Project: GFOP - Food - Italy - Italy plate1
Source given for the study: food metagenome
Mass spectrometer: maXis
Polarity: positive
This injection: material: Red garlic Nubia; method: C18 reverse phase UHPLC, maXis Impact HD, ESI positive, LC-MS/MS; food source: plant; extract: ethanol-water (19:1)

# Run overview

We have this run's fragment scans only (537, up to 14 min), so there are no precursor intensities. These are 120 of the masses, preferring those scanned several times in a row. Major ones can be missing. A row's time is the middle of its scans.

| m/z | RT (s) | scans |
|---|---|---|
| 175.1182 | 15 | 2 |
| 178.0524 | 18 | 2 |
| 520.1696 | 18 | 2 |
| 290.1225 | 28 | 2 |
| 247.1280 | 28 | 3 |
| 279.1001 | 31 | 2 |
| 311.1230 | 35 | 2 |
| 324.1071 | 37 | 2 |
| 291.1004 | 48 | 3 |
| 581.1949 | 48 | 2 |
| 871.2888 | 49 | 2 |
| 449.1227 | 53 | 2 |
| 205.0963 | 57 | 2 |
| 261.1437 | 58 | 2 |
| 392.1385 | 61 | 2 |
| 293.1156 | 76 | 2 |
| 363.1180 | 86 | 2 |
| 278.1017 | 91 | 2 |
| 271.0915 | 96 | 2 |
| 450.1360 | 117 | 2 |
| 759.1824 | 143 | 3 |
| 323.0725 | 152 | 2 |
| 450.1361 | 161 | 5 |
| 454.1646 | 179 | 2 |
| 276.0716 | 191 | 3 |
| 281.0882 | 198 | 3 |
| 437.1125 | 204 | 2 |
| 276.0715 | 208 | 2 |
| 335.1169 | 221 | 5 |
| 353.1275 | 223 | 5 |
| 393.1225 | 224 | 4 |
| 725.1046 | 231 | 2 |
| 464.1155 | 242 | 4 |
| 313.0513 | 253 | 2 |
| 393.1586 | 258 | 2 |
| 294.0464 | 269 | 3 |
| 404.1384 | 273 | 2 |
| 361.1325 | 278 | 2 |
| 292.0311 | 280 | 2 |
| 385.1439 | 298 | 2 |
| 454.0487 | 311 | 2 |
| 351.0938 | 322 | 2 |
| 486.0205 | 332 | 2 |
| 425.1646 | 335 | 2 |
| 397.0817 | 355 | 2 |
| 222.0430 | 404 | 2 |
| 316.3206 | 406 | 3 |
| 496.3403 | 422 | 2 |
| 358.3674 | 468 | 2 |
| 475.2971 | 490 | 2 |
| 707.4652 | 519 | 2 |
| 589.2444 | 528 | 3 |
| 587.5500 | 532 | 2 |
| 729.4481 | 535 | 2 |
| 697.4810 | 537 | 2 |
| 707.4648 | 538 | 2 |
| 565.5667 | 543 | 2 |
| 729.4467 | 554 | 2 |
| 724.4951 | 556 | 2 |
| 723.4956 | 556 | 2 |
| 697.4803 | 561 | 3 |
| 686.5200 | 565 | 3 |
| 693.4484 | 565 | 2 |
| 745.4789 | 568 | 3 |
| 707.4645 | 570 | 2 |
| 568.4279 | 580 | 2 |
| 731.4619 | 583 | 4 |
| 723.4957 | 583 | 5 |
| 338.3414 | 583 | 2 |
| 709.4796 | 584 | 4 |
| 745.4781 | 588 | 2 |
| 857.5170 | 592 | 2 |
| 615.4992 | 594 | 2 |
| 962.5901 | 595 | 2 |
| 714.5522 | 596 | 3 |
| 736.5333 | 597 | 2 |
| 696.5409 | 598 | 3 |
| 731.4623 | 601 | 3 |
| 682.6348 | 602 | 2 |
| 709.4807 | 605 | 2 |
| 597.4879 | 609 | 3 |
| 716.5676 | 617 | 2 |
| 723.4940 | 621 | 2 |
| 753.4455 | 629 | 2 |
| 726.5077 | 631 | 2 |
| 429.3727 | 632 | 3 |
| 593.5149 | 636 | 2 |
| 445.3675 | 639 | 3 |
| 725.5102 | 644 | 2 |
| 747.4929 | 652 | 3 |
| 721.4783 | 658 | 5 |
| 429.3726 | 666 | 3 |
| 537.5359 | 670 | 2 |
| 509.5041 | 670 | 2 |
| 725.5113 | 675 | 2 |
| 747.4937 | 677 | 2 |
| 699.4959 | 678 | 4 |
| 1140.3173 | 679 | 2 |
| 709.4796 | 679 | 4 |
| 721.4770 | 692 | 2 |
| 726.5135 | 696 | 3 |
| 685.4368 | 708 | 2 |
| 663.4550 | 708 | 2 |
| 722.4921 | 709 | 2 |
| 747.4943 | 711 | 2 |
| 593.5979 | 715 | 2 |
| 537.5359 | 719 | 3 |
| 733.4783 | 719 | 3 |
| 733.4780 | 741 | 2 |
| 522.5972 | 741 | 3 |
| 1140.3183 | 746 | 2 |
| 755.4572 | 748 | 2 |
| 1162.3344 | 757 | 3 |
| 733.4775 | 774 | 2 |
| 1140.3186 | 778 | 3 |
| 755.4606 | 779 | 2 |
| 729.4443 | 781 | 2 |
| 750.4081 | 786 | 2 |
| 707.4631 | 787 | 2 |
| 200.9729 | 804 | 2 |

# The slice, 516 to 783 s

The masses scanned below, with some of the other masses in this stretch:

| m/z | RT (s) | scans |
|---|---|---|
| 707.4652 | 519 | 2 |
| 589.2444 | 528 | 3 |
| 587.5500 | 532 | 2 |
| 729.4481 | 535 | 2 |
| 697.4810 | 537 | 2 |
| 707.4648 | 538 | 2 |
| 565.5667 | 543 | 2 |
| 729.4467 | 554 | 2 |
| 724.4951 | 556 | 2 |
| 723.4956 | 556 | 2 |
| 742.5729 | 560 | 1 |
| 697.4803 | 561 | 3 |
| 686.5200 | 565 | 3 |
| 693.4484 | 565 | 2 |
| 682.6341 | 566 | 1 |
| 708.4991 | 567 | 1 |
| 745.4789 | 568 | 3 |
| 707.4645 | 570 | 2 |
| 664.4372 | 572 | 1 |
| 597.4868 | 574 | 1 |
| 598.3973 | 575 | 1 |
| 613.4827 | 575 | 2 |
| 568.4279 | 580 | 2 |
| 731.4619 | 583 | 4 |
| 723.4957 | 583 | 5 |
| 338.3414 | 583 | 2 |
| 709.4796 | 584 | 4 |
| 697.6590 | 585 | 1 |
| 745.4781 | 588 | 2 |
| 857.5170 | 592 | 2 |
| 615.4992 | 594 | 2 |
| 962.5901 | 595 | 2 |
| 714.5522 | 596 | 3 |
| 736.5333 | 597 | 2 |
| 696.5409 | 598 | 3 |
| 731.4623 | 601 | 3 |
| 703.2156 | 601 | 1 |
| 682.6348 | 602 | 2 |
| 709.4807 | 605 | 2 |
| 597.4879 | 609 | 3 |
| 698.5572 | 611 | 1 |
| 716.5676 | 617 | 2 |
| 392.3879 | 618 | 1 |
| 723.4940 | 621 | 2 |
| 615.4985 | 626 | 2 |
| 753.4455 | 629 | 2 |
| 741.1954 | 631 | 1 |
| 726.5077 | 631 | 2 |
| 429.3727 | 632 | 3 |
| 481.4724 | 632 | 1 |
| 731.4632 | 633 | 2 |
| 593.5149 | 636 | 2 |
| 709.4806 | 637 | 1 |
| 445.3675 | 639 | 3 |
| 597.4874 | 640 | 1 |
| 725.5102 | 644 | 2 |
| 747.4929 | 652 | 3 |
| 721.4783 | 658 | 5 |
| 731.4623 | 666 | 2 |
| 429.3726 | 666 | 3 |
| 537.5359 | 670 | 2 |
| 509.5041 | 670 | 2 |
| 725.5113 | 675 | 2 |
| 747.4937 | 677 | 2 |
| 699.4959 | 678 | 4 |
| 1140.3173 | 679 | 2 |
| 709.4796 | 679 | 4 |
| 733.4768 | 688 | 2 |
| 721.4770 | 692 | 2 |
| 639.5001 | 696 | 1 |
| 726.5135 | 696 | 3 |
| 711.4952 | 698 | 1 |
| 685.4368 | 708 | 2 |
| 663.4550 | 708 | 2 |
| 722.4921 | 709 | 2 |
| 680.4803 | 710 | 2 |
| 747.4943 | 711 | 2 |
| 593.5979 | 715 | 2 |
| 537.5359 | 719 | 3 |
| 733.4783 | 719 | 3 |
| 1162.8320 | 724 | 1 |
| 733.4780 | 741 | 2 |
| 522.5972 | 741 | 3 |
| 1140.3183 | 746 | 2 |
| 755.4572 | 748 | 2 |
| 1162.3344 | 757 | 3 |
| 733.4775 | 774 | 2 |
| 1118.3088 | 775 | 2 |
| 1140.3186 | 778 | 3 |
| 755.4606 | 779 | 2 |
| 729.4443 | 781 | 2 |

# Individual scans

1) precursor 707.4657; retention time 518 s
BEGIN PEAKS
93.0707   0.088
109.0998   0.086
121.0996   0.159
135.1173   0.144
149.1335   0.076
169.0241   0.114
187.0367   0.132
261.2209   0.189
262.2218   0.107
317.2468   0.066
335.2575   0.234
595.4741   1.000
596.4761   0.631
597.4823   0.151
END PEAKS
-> Composition C40H68O8P+; not identified further.

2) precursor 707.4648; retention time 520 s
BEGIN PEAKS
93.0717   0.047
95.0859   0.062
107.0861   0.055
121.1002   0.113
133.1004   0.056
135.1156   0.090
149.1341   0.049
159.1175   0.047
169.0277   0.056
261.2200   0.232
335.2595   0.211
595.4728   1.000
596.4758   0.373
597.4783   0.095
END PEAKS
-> Composition C40H68O8P+; not identified further.

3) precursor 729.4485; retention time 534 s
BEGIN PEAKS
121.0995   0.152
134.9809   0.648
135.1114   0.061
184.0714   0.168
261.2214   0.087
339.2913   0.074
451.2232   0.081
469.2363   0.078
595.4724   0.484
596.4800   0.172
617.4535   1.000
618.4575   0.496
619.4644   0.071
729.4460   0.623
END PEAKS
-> C40H67NaO8P+; most likely C40H67O8P as [M+Na]+. No structure assigned. Another ion of the same compound would help confirm this. Confidence 0.70.
Assigned peaks:
  m/z 134.9809 CH5NaO4P+
  m/z 261.2214 C18H29O+
  m/z 451.2232 C24H36O6P+
  m/z 595.4724 C39H63O4+
  m/z 596.4800 C39H64O4+•
  m/z 619.4644 C39H64NaO4+
  m/z 729.4460 C40H67NaO8P+ precursor

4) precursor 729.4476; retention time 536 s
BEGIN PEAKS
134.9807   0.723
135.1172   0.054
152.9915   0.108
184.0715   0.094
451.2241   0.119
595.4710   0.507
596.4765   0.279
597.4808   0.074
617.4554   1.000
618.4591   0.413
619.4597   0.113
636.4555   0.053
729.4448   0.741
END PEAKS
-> Composition C40H67NaO8P+; not identified further. Another ion of the same compound would help confirm this. Confidence 0.92.
Assigned peaks:
  m/z 134.9807 CH5NaO4P+
  m/z 152.9915 CH7NaO5P+
  m/z 451.2241 C24H36O6P+
  m/z 595.4710 C39H63O4+
  m/z 729.4448 C40H67NaO8P+ precursor

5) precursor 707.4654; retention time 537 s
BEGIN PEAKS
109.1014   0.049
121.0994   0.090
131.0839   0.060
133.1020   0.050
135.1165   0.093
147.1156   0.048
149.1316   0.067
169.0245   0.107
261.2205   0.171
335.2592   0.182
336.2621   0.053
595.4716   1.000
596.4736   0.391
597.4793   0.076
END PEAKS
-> Appears at about the same time as scan 3, and the two masses fit one molecule, C40H67O8P, as [M+Na]+ there and [M+H]+ here. So this ion is probably C40H68O8P+.
Assigned peaks:
  m/z 109.1014 C8H13+
  m/z 135.1165 C10H15+
  m/z 147.1156 C11H15+
  m/z 149.1316 C11H17+
  m/z 169.0245 C4H10O5P+
  m/z 261.2205 C18H29O+
  m/z 595.4716 C39H63O4+

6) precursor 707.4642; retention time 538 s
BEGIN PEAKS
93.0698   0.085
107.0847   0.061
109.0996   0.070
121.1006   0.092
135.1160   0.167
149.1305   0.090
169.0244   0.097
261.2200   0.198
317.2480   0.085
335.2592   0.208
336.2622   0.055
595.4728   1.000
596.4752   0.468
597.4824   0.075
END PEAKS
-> Comes out with scan 3, and together they fit one molecule, C40H67O8P, as [M+Na]+ there and [M+H]+ here. So this ion is probably C40H68O8P+.

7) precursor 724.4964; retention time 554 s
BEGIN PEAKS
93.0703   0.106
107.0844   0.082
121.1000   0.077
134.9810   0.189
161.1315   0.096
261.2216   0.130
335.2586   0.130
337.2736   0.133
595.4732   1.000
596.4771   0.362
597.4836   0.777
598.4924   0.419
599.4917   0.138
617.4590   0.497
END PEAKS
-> Composition C41H72O8P+; not identified further. What was isolated is the M+1 isotope of that ion.

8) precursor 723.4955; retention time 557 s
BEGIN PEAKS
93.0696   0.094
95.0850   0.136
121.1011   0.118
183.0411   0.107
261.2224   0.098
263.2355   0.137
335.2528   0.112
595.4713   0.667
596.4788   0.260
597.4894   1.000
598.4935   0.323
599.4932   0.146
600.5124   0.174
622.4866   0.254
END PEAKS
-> C41H72O8P+; most likely C41H71O8P as [M+H]+. No structure assigned.

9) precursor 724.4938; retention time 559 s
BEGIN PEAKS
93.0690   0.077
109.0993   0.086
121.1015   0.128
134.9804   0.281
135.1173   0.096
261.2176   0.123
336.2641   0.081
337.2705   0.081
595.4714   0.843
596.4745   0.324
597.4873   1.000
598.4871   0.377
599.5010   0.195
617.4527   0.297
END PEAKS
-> Ion formula probably C41H72O8P+. What was isolated is the M+1 isotope of that ion. Confidence 0.51.

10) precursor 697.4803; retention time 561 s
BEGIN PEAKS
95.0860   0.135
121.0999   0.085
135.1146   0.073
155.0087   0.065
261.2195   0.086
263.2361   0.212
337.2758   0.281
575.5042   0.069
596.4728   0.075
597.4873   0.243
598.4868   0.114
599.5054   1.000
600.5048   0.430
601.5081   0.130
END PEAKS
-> Composition C39H70O8P+; not identified further.

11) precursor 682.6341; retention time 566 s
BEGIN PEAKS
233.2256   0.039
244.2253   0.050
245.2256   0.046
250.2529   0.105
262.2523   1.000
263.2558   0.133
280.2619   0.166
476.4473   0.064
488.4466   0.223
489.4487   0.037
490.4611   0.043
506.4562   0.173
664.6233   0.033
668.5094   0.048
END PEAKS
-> C42H84NO5+; most likely C42H83NO5 as [M+H]+. No structure assigned. Confidence 0.86.
Assigned peaks:
  m/z 244.2253 C14H30NO2+
  m/z 245.2256 C18H29+
  m/z 250.2529 C17H32N+
  m/z 262.2523 C18H32N+
  m/z 280.2619 C18H34NO+

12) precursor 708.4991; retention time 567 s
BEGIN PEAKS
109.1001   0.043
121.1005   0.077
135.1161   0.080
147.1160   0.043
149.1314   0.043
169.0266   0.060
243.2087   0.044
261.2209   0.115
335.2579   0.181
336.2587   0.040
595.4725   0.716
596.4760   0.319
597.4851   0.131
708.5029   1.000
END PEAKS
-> A weak lead: HexCer 32:2;O3, C38H71NO9, [M+Na]+. Another ion of the same compound would help confirm this. Confidence 0.56.
Assigned peaks:
  m/z 109.1001 C8H13+
  m/z 121.1005 C9H13+
  m/z 135.1161 C10H15+
  m/z 147.1160 C11H15+
  m/z 149.1314 C11H17+
  m/z 243.2087 C18H27+
  m/z 261.2209 C18H29O+
  m/z 335.2579 C21H35O3+
  m/z 595.4725 C32H67O9+
  m/z 597.4851 C37H66NaO4+
  m/z 708.5029 C38H71NNaO9+ precursor

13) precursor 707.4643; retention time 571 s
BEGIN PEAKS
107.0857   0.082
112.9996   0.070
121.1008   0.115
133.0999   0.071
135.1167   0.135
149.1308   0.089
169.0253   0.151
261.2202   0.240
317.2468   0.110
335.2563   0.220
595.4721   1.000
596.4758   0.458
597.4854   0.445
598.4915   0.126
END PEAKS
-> C40H68O8P+; most likely C40H67O8P as [M+H]+. No structure assigned. Confidence 0.98.
Assigned peaks:
  m/z 107.0857 C8H11+
  m/z 112.9996 CH6O4P+
  m/z 121.1008 C9H13+
  m/z 133.0999 C10H13+
  m/z 135.1167 C10H15+
  m/z 149.1308 C11H17+
  m/z 169.0253 C4H10O5P+
  m/z 261.2202 C18H29O+
  m/z 317.2468 C21H33O2+
  m/z 335.2563 C21H35O3+
  m/z 595.4721 C39H63O4+
  m/z 597.4854 C39H65O4+

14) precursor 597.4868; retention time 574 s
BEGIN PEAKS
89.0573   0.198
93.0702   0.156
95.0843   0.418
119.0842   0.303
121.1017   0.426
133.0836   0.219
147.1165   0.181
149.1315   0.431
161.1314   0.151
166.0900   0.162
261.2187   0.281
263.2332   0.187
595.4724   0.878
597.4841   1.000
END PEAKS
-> Ion formula probably C39H65O4+. A better scan would help confirm this.

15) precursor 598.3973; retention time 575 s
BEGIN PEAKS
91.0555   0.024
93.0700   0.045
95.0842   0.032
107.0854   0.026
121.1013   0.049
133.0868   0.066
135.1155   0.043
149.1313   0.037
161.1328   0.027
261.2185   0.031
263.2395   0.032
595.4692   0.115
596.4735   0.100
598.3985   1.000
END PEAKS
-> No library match. Formula: undetermined. By mass alone: 149.1313 C11H17+, 135.1155 C10H15+, 121.1013 C9H13+, 107.0854 C8H11+, 95.0842 C7H11+, 93.0700 C7H9+.

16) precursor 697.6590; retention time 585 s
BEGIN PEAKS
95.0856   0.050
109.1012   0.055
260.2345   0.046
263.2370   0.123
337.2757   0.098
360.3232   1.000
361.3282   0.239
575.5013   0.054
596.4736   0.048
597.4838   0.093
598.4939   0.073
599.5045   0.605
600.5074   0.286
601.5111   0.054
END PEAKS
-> Ion formula probably C44H86N2NaO2+. Another ion of the same compound would help confirm this.

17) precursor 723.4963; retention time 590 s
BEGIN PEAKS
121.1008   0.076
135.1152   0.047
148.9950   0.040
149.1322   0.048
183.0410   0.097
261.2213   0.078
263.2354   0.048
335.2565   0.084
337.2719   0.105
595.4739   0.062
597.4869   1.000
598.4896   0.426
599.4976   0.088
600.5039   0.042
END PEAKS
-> C41H72O8P+; most likely C41H71O8P as [M+H]+. No structure assigned. Confidence 0.99.
Possible structures for C41H71O8P [M+H]+ (probability):
  0.47 CCC=CCC=CCC=CCCCCCCCC(=O)OC(COC(=O)CCCCCCCC=CCC=CCCCCC)COP(=O)(O)OCC
  0.53 none of these
Assigned peaks:
  m/z 121.1008 C9H13+
  m/z 149.1322 C11H17+
  m/z 183.0410 C5H12O5P+
  m/z 261.2213 C18H29O+
  m/z 263.2354 C18H31O+
  m/z 335.2565 C21H35O3+
  m/z 337.2719 C21H37O3+
  m/z 597.4869 C39H65O4+
  m/z 599.4976 C39H67O4+

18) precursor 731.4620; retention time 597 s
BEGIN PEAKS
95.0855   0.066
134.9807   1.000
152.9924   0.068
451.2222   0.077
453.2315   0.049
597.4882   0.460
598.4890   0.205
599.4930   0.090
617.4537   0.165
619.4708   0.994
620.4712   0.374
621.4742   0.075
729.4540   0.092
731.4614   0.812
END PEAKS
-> C40H69NaO8P+; most likely C40H69O8P as [M+Na]+. No structure assigned. Confidence 0.93.
Assigned peaks:
  m/z 95.0855 C7H11+
  m/z 134.9807 CH5NaO4P+
  m/z 152.9924 CH7NaO5P+
  m/z 597.4882 C39H65O4+

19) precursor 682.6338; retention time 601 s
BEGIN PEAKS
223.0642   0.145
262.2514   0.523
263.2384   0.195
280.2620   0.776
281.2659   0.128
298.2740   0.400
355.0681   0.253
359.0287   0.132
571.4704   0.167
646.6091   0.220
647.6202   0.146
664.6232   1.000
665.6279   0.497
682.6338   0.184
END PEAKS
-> C42H84NO5+; most likely C42H83NO5 as [M+H]+. No structure assigned. Confidence 0.90. Class: Sphingolipids.
Assigned peaks:
  m/z 262.2514 C18H32N+
  m/z 280.2620 C18H34NO+
  m/z 298.2740 C18H36NO2+
  m/z 646.6091 C42H80NO3+
  m/z 664.6232 C42H82NO4+
  m/z 682.6338 C42H84NO5+ precursor

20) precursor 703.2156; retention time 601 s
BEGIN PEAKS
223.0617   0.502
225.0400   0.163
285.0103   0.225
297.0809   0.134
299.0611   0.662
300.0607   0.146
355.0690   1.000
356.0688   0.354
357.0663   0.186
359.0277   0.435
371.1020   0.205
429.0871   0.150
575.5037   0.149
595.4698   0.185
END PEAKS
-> Likely siloxane background ion. Confidence 0.95.

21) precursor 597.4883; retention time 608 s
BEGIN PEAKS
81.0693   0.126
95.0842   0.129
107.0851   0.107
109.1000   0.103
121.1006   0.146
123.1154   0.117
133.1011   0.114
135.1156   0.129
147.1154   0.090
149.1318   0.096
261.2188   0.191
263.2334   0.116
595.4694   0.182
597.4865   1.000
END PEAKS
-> C39H65O4+; most likely C39H66O5 as [M+H-H2O]+. No structure assigned. Confidence 0.86. Class: Glycerolipids.
Assigned peaks:
  m/z 81.0693 C6H9+
  m/z 95.0842 C7H11+
  m/z 107.0851 C8H11+
  m/z 109.1000 C8H13+
  m/z 121.1006 C9H13+
  m/z 123.1154 C9H15+
  m/z 133.1011 C10H13+
  m/z 135.1156 C10H15+
  m/z 147.1154 C11H15+
  m/z 149.1318 C11H17+
  m/z 261.2188 C18H29O+
  m/z 597.4865 C39H65O4+ precursor

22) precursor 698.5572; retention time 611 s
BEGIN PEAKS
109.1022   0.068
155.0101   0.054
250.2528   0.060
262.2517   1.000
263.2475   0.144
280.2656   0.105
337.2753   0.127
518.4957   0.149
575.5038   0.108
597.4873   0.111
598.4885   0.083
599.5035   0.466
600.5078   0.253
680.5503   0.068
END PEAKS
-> A weak lead: HexCer 34:2;O2, C40H75NO8, [M+H]+. Confidence 0.50.
Assigned peaks:
  m/z 250.2528 C17H32N+
  m/z 262.2517 C18H32N+
  m/z 337.2753 C24H35N+•
  m/z 575.5038 C37H67O4+
  m/z 597.4873 C39H65O4+
  m/z 599.5035 C39H67O4+
  m/z 600.5078 C39H68O4+•

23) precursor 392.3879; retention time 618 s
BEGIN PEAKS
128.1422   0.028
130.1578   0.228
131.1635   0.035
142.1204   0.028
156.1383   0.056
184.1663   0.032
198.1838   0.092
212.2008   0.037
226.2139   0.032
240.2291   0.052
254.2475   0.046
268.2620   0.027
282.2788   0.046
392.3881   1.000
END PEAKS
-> Tentatively N-octyloctadeca-9,12-dienamide, CCCCCC=CCC=CCCCCCCCC(=O)NCCCCCCCC or a related isomer (C26H49NO, [M+H]+). Confidence 0.51.
Possible structures (probability):
  0.32 N-octyloctadeca-9,12-dienamide, CCCCCC=CCC=CCCCCCCCC(=O)NCCCCCCCC as [M+H]+
  0.20 N,N-dibutyloctadeca-9,12-dienamide, CCCCCC=CCC=CCCCCCCCC(=O)N(CCCC)CCCC as [M+H]+
  0.07 N,N-dibutyl-12-hydroxyoctadec-9-enamide, CCCCCCC(O)CC=CCCCCCCCC(=O)N(CCCC)CCCC as [M+H-H2O]+
  0.41 none of these
Assigned peaks:
  m/z 128.1422 C8H18N+
  m/z 130.1578 C8H20N+
  m/z 156.1383 C9H18NO+
  m/z 198.1838 C12H24NO+
  m/z 212.2008 C13H26NO+
  m/z 254.2475 C16H32NO+
  m/z 268.2620 C17H34NO+
  m/z 282.2788 C18H36NO+
  m/z 392.3881 C26H50NO+ precursor

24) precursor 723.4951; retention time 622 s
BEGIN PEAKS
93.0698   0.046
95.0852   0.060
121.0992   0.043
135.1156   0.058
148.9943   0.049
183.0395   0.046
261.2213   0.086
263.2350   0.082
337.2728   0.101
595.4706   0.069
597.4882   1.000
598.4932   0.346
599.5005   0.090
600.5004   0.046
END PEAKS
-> C41H72O8P+; most likely C41H71O8P as [M+H]+. No structure assigned. Confidence 0.99.
Possible structures for C41H71O8P [M+H]+ (probability):
  0.47 CCC=CCC=CCC=CCCCCCCCC(=O)OC(COC(=O)CCCCCCCC=CCC=CCCCCC)COP(=O)(O)OCC
  0.53 none of these
Assigned peaks:
  m/z 93.0698 C7H9+
  m/z 95.0852 C7H11+
  m/z 135.1156 C10H15+
  m/z 261.2213 C18H29O+
  m/z 263.2350 C18H31O+
  m/z 337.2728 C21H37O3+
  m/z 595.4706 C39H63O4+
  m/z 597.4882 C39H65O4+
  m/z 599.5005 C39H67O4+

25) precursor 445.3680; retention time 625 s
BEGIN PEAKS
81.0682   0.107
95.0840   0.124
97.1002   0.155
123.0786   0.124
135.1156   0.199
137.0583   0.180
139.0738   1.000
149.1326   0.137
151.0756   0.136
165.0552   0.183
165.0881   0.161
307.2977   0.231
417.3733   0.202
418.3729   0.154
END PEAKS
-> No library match. Candidate ion formulas, none certain: C29H49O3+, score 0.89. Under C29H49O3+: peaks explained: 307.2977 C21H39O+, 149.1326 C11H17+, 139.0738 C8H11O2+, 137.0583 C8H9O2+, 135.1156 C10H15+, 97.1002 C7H13+. Precursor loses CO to 417.3733.

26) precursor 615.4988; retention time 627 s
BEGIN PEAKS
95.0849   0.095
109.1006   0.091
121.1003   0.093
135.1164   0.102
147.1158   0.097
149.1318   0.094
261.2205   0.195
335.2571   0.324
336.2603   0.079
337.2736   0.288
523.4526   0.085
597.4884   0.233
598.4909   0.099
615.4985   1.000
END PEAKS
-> Ion formula probably C39H67O5+.
Assigned peaks:
  m/z 95.0849 C7H11+
  m/z 109.1006 C8H13+
  m/z 121.1003 C9H13+
  m/z 135.1164 C10H15+
  m/z 147.1158 C11H15+
  m/z 149.1318 C11H17+
  m/z 261.2205 C18H29O+
  m/z 335.2571 C21H35O3+
  m/z 337.2736 C21H37O3+
  m/z 615.4985 C39H67O5+ precursor

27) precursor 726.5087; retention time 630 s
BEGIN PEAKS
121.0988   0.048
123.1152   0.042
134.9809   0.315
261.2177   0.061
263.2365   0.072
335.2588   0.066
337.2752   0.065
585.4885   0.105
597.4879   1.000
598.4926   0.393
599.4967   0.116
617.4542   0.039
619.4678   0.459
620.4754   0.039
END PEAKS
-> C40H73NO8P+; most likely C40H72NO8P as [M+H]+. No structure assigned. Confidence 0.84.
Assigned peaks:
  m/z 263.2365 C18H31O+
  m/z 597.4879 C39H65O4+
  m/z 619.4678 C34H68O7P+

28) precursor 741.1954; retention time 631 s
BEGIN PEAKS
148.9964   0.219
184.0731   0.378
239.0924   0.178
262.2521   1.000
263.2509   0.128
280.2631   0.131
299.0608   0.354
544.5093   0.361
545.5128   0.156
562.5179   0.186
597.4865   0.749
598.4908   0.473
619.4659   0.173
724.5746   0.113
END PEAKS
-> Likely siloxane background ion. A better scan would help confirm this. Confidence 0.93.

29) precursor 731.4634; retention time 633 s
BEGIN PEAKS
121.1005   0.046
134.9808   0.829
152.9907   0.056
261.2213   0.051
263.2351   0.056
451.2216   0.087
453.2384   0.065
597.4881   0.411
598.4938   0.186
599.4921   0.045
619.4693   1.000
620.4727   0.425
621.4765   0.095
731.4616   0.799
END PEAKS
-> C40H69NaO8P+; most likely C40H69O8P as [M+Na]+. No structure assigned. Confidence 0.92.
Assigned peaks:
  m/z 121.1005 C9H13+
  m/z 134.9808 CH5NaO4P+
  m/z 152.9907 CH7NaO5P+
  m/z 261.2213 C18H29O+
  m/z 263.2351 C18H31O+
  m/z 453.2384 C24H38O6P+
  m/z 597.4881 C39H65O4+
  m/z 731.4616 C40H69NaO8P+ precursor

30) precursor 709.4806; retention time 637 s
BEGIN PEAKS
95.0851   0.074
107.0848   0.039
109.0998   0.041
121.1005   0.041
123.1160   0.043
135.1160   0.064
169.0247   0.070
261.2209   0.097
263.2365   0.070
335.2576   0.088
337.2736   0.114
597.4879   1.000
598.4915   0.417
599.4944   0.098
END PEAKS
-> Comes out with scan 29, and the two masses fit one molecule, C40H69O8P, as [M+Na]+ there and [M+H]+ here. That would make the ion C40H70O8P+.
Possible structures for C40H69O8P [M+H]+ (probability):
  0.19 CCC=CCC=CCC=CCCCCCCCC(=O)OC(COC(=O)CCCCCCCC=CCC=CCCCCC)COP(=O)(O)OC
  0.81 none of these
Assigned peaks:
  m/z 95.0851 C7H11+
  m/z 109.0998 C8H13+
  m/z 121.1005 C9H13+
  m/z 123.1160 C9H15+
  m/z 135.1160 C10H15+
  m/z 169.0247 C4H10O5P+
  m/z 261.2209 C18H29O+
  m/z 263.2365 C18H31O+
  m/z 335.2576 C21H35O3+
  m/z 337.2736 C21H37O3+
  m/z 597.4879 C39H65O4+

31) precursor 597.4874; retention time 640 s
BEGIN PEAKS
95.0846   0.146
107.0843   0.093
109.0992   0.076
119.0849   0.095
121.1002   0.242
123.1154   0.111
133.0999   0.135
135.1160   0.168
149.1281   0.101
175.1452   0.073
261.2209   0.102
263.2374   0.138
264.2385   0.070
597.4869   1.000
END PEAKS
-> C39H65O4+; most likely C39H66O5 as [M+H-H2O]+. No structure assigned. Confidence 0.85.
Assigned peaks:
  m/z 95.0846 C7H11+
  m/z 107.0843 C8H11+
  m/z 119.0849 C9H11+
  m/z 121.1002 C9H13+
  m/z 123.1154 C9H15+
  m/z 133.0999 C10H13+
  m/z 135.1160 C10H15+
  m/z 261.2209 C18H29O+
  m/z 597.4869 C39H65O4+ precursor

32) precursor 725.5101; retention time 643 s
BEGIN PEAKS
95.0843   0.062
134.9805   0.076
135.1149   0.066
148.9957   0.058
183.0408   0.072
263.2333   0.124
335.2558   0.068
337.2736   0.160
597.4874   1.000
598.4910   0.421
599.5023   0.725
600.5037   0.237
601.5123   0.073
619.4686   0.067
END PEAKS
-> C41H74O8P+; most likely C41H73O8P as [M+H]+. No structure assigned. Confidence 0.93.
Assigned peaks:
  m/z 95.0843 C7H11+
  m/z 183.0408 C5H12O5P+
  m/z 335.2558 C21H35O3+
  m/z 337.2736 C21H37O3+
  m/z 597.4874 C39H65O4+
  m/z 599.5023 C39H67O4+

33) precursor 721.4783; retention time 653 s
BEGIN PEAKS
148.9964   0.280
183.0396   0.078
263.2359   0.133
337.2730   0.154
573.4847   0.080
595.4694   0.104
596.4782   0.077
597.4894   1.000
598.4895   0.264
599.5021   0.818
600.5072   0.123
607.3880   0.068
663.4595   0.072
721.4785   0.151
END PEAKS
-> Ion formula probably C39H71NaO8P+.

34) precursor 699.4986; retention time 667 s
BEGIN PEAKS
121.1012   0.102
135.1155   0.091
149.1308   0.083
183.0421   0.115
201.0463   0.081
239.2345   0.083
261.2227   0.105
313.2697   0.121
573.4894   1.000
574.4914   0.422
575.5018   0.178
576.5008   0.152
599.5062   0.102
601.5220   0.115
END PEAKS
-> Composition C39H72O8P+; not identified further.

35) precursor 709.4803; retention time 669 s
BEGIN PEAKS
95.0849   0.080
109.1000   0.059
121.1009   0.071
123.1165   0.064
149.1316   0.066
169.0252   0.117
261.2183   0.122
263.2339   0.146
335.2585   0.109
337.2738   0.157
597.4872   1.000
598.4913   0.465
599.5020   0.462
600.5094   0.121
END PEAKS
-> C40H70O8P+; most likely C40H69O8P as [M+H]+. No structure assigned. Confidence 0.91.
Assigned peaks:
  m/z 95.0849 C7H11+
  m/z 109.1000 C8H13+
  m/z 121.1009 C9H13+
  m/z 123.1165 C9H15+
  m/z 149.1316 C11H17+
  m/z 169.0252 C4H10O5P+
  m/z 337.2738 C21H37O3+
  m/z 597.4872 C39H65O4+
  m/z 599.5020 C39H67O4+
  m/z 600.5094 C39H68O4+•

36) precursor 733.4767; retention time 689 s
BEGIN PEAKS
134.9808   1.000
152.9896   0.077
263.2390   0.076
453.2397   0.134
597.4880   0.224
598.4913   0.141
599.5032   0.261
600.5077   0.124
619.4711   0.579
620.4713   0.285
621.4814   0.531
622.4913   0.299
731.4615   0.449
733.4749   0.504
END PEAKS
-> C40H71NaO8P+; most likely C40H71O8P as [M+Na]+. No structure assigned. Confidence 0.77.
Assigned peaks:
  m/z 134.9808 CH5NaO4P+
  m/z 453.2397 C24H38O6P+
  m/z 597.4880 C39H65O4+
  m/z 599.5032 C39H67O4+
  m/z 733.4749 C40H71NaO8P+ precursor

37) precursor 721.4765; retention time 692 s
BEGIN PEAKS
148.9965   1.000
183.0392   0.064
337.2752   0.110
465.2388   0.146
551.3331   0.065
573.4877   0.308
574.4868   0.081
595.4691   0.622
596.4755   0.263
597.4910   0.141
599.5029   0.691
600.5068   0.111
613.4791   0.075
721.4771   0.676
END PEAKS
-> C39H71NaO8P+; most likely C39H71O8P as [M+Na]+. No structure assigned. Confidence 0.85.
Assigned peaks:
  m/z 148.9965 C2H7NaO4P+
  m/z 573.4877 C37H65O4+
  m/z 721.4771 C39H71NaO8P+ precursor

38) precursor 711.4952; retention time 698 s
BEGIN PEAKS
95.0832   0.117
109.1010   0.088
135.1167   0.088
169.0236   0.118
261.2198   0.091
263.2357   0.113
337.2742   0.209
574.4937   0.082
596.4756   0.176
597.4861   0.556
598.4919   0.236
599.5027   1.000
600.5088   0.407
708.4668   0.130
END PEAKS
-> Tentatively CCCCCC=CCC=CCCCCCCCC(=O)OCC(COP(=O)(O)OC)OC(=O)CCCCCCCC=CCC=CCCCCC or a related isomer (C40H71O8P, [M+H]+). Confidence 0.58.
Assigned peaks:
  m/z 109.1010 C8H13+
  m/z 135.1167 C10H15+
  m/z 261.2198 C18H29O+
  m/z 263.2357 C18H31O+
  m/z 597.4861 C39H65O4+
  m/z 599.5027 C39H67O4+

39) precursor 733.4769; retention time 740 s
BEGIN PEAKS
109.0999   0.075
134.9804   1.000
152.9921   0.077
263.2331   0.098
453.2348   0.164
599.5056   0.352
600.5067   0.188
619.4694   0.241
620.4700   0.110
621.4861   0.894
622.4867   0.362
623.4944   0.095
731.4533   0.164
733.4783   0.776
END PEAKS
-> C40H71NaO8P+; most likely C40H71O8P as [M+Na]+. No structure assigned. Confidence 0.80.
Assigned peaks:
  m/z 109.0999 C8H13+
  m/z 134.9804 CH5NaO4P+
  m/z 152.9921 CH7NaO5P+
  m/z 263.2331 C16H32NaO+
  m/z 453.2348 C22H39NaO6P+
  m/z 623.4944 C39H68NaO4+
  m/z 733.4783 C40H71NaO8P+ precursor

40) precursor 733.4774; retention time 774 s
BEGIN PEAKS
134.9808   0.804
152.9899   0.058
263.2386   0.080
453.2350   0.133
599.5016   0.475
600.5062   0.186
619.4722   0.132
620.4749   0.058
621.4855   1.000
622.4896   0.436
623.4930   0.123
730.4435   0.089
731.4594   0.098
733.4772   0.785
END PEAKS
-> Ion formula probably C40H71NaO8P+. Confidence 0.81.
Assigned peaks:
  m/z 134.9808 CH5NaO4P+
  m/z 453.2350 C22H39NaO6P+
  m/z 599.5016 C39H67O4+
  m/z 733.4772 C40H71NaO8P+ precursor

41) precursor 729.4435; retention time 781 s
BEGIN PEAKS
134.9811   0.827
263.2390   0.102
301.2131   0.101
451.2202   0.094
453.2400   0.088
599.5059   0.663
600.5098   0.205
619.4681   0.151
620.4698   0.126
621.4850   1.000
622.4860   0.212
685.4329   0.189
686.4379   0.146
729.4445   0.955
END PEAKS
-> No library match. Formula: undetermined. Precursor loses HNCO to 686.4379.

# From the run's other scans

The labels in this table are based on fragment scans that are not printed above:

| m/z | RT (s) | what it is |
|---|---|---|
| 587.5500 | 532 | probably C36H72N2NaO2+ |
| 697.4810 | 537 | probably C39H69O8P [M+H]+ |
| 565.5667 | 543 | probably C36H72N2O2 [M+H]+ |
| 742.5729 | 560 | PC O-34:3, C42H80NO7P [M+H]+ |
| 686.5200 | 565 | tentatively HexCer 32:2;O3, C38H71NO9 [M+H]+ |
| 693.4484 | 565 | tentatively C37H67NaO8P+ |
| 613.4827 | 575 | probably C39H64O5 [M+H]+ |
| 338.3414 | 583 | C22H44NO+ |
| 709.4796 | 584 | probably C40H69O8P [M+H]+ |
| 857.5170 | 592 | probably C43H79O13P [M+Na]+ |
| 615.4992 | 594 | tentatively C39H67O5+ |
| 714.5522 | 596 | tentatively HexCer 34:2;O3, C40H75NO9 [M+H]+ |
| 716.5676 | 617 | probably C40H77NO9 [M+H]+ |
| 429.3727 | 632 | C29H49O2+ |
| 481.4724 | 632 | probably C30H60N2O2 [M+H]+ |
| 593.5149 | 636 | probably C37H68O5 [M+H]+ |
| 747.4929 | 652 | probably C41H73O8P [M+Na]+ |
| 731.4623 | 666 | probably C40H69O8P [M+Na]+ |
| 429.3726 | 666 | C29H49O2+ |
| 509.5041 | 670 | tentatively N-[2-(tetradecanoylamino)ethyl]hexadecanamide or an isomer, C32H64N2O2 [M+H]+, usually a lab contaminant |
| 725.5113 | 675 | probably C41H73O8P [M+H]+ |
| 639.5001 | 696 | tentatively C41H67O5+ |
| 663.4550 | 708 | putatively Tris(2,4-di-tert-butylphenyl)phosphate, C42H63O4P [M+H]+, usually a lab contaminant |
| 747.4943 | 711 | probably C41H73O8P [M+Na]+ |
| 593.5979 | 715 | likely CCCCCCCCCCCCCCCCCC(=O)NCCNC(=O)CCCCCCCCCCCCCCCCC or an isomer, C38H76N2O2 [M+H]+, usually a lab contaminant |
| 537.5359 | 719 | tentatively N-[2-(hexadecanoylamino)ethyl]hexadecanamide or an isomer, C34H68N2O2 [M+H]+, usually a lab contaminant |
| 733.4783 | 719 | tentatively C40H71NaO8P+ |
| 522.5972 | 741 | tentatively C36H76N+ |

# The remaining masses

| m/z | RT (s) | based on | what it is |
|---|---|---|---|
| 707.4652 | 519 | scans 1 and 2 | probably C40H68O8P+ |
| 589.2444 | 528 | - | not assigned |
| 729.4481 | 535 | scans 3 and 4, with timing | probably [M+Na]+ of the molecule that gives 707.4648 (C40H67O8P) |
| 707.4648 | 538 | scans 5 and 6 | probably C40H67O8P [M+H]+ |
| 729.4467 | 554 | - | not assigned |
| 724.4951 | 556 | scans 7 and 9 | perhaps an isotope peak of C41H72O8P+ |
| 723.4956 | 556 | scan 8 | probably C41H71O8P [M+H]+ |
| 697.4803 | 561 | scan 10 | probably C39H70O8P+ |
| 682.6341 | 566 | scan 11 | probably C42H83NO5 [M+H]+ |
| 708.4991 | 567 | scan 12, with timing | probably [M+Na]+ of the molecule that gives 686.5200 (tentatively HexCer 32:2;O3) |
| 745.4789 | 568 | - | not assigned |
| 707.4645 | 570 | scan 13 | probably C40H67O8P [M+H]+ |
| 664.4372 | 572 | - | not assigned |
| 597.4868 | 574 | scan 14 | tentatively C39H65O4+ |
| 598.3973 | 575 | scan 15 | not assigned |
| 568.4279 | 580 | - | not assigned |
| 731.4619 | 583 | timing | probably [M+Na]+ of the molecule that gives 709.4796 (C40H69O8P) |
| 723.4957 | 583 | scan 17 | probably C41H71O8P [M+H]+ |
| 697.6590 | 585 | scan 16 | tentatively C44H86N2NaO2+ |
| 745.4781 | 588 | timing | probably [M+Na]+ of the molecule that gives 723.4957 (C41H71O8P) |
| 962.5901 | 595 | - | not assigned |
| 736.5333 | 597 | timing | probably [M+Na]+ of the molecule that gives 714.5522 (tentatively HexCer 34:2;O3) |
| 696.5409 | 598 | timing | probably [M+H-H2O]+ of the molecule that gives 714.5522 (tentatively HexCer 34:2;O3) |
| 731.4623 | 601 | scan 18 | probably C40H69O8P [M+Na]+ |
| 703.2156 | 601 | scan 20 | probably a siloxane background ion |
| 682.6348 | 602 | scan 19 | probably C42H83NO5 [M+H]+ |
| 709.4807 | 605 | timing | probably [M+H]+ of the molecule that gives 731.4623 (C40H69O8P) |
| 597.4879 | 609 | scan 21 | probably C39H66O5 [M+H-H2O]+ |
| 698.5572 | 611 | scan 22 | tentatively HexCer 34:2;O2, C40H75NO8 [M+H]+ |
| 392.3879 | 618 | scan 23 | tentatively N-octyloctadeca-9,12-dienamide or an isomer, C26H49NO [M+H]+ |
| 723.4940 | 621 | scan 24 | probably C41H71O8P [M+H]+ |
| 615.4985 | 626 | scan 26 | tentatively C39H67O5+ |
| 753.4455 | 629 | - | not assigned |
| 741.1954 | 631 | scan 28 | probably a siloxane background ion |
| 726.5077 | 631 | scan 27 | probably C40H72NO8P [M+H]+ |
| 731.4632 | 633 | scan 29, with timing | probably [M+Na]+ of the molecule that gives 709.4806 (C40H69O8P) |
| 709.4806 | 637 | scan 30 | probably C40H69O8P [M+H]+ |
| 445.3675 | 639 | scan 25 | not assigned |
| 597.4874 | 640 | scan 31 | probably C39H66O5 [M+H-H2O]+ |
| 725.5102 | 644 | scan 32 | probably C41H73O8P [M+H]+ |
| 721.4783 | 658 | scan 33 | tentatively C39H71NaO8P+ |
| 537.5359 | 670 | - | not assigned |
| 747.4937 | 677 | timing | probably [M+Na]+ of the molecule that gives 725.5113 (C41H73O8P) |
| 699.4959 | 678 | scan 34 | probably C39H72O8P+ |
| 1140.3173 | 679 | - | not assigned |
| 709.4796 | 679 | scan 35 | probably C40H69O8P [M+H]+ |
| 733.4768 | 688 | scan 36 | probably C40H71O8P [M+Na]+ |
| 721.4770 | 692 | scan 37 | probably C39H71O8P [M+Na]+ |
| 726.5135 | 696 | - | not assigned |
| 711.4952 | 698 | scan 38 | tentatively CCCCCC=CCC=CCCCCCCCC(=O)OCC(COP(=O)(O)OC)OC(=O)CCCCCCCC=CCC=CCCCCC or an isomer, C40H71O8P [M+H]+ |
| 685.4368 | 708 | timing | probably [M+Na]+ of the molecule that gives 663.4550 (putatively Tris(2,4-di-tert-butylphenyl)phosphate), usually a lab contaminant |
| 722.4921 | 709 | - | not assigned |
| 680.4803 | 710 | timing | probably [M+NH4]+ of the molecule that gives 663.4550 (putatively Tris(2,4-di-tert-butylphenyl)phosphate), usually a lab contaminant |
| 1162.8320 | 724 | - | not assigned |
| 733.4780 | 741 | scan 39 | probably C40H71O8P [M+Na]+ |
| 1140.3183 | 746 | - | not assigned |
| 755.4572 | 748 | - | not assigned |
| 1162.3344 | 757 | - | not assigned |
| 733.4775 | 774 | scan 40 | tentatively C40H71NaO8P+ |
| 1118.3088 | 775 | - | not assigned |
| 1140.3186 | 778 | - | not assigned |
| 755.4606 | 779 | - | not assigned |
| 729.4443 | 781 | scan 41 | not assigned |

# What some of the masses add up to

- At 538 s, 2 masses probably come from one molecule, C40H67O8P: 707.4648 [M+H]+ and 729.4481 [M+Na]+.
- At 565 s, 2 masses probably come from one molecule, tentatively HexCer 32:2;O3 (C38H71NO9): 686.5200 [M+H]+ and 708.4991 [M+Na]+.
- At 583 s, 2 masses probably come from one molecule, C41H71O8P: 723.4957 [M+H]+ and 745.4781 [M+Na]+.
- At 584 s, 2 masses probably come from one molecule, C40H69O8P: 709.4796 [M+H]+ and 731.4619 [M+Na]+.
- At 596 s, 3 masses probably come from one molecule, tentatively HexCer 34:2;O3 (C40H75NO9): 714.5522 [M+H]+, 736.5333 [M+Na]+ and 696.5409 [M+H-H2O]+.
- At 601 s, 2 masses probably come from one molecule, C40H69O8P: 731.4623 [M+Na]+ and 709.4807 [M+H]+.
- At 637 s, 2 masses probably come from one molecule, C40H69O8P: 709.4806 [M+H]+ and 731.4632 [M+Na]+.
- At 675 s, 2 masses probably come from one molecule, C41H73O8P: 725.5113 [M+H]+ and 747.4937 [M+Na]+.
- At 708 s, 3 masses probably come from one molecule, putatively Tris(2,4-di-tert-butylphenyl)phosphate (C42H63O4P), usually a lab contaminant: 663.4550 [M+H]+, 685.4368 [M+Na]+ and 680.4803 [M+NH4]+.